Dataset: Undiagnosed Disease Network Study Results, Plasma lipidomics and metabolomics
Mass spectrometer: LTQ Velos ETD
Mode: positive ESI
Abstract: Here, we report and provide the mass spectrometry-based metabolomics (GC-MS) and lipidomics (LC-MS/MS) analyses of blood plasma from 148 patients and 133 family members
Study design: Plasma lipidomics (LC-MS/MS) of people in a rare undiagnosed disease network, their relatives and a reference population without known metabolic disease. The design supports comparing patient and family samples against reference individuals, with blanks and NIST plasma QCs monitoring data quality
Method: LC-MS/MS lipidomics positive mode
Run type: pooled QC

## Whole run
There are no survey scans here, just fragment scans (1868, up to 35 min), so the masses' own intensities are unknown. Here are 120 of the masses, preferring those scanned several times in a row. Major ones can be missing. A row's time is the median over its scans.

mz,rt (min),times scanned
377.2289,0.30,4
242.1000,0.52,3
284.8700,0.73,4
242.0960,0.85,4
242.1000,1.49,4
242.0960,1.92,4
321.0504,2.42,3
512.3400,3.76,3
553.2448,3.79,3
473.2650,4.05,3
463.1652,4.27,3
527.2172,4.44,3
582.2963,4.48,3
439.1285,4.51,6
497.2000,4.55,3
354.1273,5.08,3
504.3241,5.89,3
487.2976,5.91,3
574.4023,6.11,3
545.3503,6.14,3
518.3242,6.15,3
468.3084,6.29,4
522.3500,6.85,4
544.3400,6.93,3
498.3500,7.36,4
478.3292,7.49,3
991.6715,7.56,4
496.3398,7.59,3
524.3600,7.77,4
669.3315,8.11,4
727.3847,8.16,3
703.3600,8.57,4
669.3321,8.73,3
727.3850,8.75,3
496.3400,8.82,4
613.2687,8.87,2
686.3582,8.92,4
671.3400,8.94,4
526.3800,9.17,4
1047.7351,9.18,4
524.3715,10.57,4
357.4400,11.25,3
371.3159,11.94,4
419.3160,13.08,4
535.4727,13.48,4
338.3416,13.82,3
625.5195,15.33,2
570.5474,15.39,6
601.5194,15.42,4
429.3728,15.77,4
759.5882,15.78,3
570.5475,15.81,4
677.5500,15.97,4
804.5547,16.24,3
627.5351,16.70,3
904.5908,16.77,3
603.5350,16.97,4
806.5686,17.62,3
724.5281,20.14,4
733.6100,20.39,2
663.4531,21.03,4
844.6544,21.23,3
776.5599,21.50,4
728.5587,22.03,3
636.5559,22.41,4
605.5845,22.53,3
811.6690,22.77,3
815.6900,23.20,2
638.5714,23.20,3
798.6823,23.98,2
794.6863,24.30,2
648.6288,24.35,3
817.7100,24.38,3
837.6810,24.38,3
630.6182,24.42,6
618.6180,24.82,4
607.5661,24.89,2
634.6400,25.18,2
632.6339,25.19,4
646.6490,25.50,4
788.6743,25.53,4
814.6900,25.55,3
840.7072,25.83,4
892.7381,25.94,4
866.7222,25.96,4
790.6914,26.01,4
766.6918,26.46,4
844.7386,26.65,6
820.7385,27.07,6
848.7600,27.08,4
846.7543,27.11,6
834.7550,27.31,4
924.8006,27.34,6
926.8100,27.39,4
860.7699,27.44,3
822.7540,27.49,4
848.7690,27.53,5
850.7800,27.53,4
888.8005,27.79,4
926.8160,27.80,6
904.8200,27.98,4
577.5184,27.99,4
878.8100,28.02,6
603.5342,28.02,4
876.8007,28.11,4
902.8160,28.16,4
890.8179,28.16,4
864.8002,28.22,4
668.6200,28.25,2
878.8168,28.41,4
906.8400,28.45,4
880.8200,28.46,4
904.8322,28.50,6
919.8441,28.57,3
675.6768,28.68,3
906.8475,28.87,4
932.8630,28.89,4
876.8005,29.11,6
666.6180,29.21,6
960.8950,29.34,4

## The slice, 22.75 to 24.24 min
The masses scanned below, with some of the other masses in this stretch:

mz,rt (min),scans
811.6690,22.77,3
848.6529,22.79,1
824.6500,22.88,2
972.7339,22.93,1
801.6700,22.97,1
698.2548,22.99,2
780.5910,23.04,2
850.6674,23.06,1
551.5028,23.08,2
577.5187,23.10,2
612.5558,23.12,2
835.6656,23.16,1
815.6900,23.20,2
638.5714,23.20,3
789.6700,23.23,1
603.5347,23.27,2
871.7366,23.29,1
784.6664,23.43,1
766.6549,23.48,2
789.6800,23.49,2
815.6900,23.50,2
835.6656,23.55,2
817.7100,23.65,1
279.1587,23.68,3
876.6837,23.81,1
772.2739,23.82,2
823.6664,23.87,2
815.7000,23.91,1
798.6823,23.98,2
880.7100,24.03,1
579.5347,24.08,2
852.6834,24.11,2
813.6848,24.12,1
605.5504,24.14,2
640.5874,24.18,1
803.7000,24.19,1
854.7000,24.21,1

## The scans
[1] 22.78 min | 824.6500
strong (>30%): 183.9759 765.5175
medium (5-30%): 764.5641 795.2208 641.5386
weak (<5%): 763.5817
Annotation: Tentative composition C48H91NO7P+. A better scan would help confirm this.

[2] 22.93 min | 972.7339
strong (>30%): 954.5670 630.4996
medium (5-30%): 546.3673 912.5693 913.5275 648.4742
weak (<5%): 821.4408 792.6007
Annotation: Tentative composition C54H102NO13+. A better scan would help confirm this.

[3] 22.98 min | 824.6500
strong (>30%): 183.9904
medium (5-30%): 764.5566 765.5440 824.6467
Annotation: Tentative composition C48H91NO7P+. A better scan would help confirm this.

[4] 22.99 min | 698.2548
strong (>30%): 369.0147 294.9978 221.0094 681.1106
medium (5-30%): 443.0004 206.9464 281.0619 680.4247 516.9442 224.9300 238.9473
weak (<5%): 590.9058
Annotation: Likely siloxane background ion. A better scan would help confirm this.

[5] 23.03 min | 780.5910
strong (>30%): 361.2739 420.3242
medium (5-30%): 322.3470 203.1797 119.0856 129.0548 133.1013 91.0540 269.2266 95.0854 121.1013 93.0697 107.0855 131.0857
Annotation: Ion formula C45H83NO7P+; adduct and structure open.

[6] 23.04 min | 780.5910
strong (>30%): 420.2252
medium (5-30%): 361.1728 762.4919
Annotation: Tentative composition C45H83NO7P+. A better scan would help confirm this.

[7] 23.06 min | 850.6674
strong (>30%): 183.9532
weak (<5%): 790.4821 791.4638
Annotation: Tentative composition C50H93NO7P+. A better scan would help confirm this. Much of the strong signal is not assigned to this ion.

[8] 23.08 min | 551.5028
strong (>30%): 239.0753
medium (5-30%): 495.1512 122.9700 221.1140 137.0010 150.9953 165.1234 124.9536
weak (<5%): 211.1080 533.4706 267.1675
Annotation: Ion formula C35H67O4+; adduct and structure open. A better scan would help confirm this. Much of the strong signal is not assigned to this ion.

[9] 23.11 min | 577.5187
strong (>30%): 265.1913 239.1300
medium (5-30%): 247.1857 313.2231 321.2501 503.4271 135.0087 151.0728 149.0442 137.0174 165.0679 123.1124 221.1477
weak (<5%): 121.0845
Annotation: Ion formula C37H69O4+; adduct and structure open. A better scan would help confirm this. Much of the strong signal is not assigned to this ion.

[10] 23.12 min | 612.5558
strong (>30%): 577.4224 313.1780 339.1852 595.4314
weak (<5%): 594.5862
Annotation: Tentative composition C37H74NO5+. A better scan would help confirm this. Much of the strong signal is not assigned to this ion.

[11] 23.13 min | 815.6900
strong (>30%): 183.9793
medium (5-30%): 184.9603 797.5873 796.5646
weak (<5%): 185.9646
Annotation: A weak lead: SM 42:2;O2, C47H93N2O6P, [M+H]+. The selected precursor is its M+2 isotope peak.

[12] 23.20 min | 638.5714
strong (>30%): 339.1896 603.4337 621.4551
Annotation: Tentative composition C39H76NO5+. A better scan would help confirm this. Much of the strong signal is not assigned to this ion.

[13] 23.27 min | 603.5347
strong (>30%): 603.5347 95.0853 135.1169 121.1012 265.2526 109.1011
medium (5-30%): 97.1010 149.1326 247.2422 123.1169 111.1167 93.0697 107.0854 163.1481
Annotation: C39H71O4+; most likely C39H72O5 as [M+H-H2O]+. No structure assigned. Likely class: Glycerolipids.

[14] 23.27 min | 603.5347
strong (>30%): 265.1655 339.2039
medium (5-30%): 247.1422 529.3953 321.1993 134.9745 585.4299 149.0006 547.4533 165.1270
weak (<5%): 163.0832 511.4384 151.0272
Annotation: Ion formula C39H71O4+; adduct and structure open. A better scan would help confirm this. Much of the strong signal is not assigned to this ion.

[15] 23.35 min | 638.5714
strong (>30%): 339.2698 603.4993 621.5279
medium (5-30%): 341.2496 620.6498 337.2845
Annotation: Tentative composition C39H76NO5+. A better scan would help confirm this.

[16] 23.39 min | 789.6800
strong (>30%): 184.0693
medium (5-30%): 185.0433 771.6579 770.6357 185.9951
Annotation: Tentative composition C45H94N2O6P+. A better scan would help confirm this.

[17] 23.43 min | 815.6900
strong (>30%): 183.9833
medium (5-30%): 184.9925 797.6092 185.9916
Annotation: Tentative composition C47H94N2O6P+. The selected precursor is its M+2 isotope peak.

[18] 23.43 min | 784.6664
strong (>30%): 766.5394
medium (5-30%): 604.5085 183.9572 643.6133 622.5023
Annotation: Ion formula C46H90NO8+; adduct and structure open. A better scan would help confirm this. Much of the strong signal is not assigned to this ion.

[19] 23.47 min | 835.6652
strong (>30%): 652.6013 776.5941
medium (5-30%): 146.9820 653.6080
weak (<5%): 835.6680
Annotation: Lipid SM 42:2;O2 (C47H93N2O6P, [M+Na]+); chains and positions are not fixed.

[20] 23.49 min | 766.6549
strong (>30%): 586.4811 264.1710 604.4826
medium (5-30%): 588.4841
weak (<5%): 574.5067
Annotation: C46H88NO7+; most likely C46H89NO8 as [M+H-H2O]+. No structure assigned. A better scan would help confirm this.

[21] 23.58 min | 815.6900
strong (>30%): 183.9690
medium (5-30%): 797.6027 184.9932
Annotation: Tentative composition C47H94N2O6P+. The selected precursor is its M+2 isotope peak.

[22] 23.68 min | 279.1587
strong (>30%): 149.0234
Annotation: C16H23O4+; most likely C16H22O4 as [M+H]+. No structure assigned. Likely class: Benzene and substituted derivatives.

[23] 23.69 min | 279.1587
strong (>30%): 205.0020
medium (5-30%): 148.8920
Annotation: Tentative composition C16H23O4+. Much of the strong signal is not assigned to this ion.

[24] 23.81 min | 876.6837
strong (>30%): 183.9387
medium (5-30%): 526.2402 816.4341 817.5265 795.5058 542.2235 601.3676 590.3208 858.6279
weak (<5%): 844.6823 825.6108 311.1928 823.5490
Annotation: Tentative composition C52H95NO7P+. A better scan would help confirm this. Much of the strong signal is not assigned to this ion.

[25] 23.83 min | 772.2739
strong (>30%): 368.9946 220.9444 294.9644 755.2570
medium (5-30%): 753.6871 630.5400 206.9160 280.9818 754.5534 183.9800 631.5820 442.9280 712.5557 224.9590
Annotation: Likely siloxane background ion. A better scan would help confirm this.

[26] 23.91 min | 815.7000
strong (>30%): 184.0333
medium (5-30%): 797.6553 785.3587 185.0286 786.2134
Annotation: Ion formula C47H96N2O6P+; adduct and structure open. A better scan would help confirm this. Much of the strong signal is not assigned to this ion.

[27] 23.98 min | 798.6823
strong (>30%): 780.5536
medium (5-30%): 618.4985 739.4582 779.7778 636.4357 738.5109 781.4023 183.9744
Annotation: Ion formula C47H92NO8+; adduct and structure open. A better scan would help confirm this.

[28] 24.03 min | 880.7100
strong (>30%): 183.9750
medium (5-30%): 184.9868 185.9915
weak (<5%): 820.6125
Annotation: Tentative composition C52H97NO7P+. The selected precursor is its M+2 isotope peak.

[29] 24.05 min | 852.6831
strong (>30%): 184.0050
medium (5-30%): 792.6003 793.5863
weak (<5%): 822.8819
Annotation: Tentative composition C50H95NO7P+. A better scan would help confirm this.

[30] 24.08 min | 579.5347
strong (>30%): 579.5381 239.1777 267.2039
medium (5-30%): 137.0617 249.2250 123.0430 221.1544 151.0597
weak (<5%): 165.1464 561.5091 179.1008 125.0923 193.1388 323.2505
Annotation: Ion formula C37H71O4+; adduct and structure open. A better scan would help confirm this.

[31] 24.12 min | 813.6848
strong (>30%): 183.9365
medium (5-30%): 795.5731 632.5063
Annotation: Tentative composition C47H94N2O6P+. A better scan would help confirm this. Much of the strong signal is not assigned to this ion.

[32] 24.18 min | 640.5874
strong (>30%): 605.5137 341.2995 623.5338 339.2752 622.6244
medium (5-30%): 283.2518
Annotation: Tentative composition C39H78NO5+. Much of the strong signal is not assigned to this ion.

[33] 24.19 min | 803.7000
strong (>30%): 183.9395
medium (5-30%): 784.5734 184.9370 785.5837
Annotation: Tentative composition C46H96N2O6P+. A better scan would help confirm this. Much of the strong signal is not assigned to this ion.

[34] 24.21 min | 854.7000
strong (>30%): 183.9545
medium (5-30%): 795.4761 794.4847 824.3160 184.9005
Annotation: Tentative composition C50H97NO7P+. A better scan would help confirm this.

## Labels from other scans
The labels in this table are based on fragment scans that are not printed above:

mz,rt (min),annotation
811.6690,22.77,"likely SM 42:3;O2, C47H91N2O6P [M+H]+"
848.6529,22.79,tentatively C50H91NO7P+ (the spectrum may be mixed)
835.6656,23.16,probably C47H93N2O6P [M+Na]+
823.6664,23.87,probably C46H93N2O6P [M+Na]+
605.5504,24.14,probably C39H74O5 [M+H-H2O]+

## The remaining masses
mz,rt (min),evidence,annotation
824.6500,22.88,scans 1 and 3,tentatively C48H91NO7P+
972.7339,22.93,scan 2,tentatively C54H102NO13+
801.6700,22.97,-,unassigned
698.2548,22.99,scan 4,probably a siloxane background ion
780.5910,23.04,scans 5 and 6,C45H83NO7P+
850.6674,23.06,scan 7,tentatively C50H93NO7P+ (the spectrum may be mixed)
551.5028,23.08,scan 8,probably C35H67O4+ (the spectrum may be mixed)
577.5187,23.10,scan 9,probably C37H69O4+ (the spectrum may be mixed)
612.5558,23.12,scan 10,tentatively C37H74NO5+ (the spectrum may be mixed)
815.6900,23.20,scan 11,perhaps an isotope peak of C47H94N2O6P+
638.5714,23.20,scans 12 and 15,tentatively C39H76NO5+ (the spectrum may be mixed)
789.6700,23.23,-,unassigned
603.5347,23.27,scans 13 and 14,probably C39H72O5 [M+H-H2O]+
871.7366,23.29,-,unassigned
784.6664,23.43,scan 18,probably C46H90NO8+ (the spectrum may be mixed)
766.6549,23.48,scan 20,probably C46H89NO8 [M+H-H2O]+
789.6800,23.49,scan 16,tentatively C45H94N2O6P+
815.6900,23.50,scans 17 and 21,perhaps an isotope peak of C47H94N2O6P+
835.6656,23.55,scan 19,"SM 42:2;O2, C47H93N2O6P [M+Na]+"
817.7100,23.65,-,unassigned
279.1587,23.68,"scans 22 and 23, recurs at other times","probably C16H22O4 [M+H]+ (perhaps background, or a peak's tail)"
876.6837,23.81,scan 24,tentatively C52H95NO7P+ (the spectrum may be mixed)
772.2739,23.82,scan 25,probably a siloxane background ion
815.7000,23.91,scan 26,probably C47H96N2O6P+ (the spectrum may be mixed)
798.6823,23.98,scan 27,probably C47H92NO8+
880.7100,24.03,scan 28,perhaps an isotope peak of C52H97NO7P+
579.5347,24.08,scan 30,probably C37H71O4+
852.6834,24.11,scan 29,tentatively C50H95NO7P+
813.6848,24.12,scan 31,tentatively C47H94N2O6P+ (the spectrum may be mixed)
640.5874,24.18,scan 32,tentatively C39H78NO5+ (the spectrum may be mixed)
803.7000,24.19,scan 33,tentatively C46H96N2O6P+ (the spectrum may be mixed)
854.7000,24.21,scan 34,tentatively C50H97NO7P+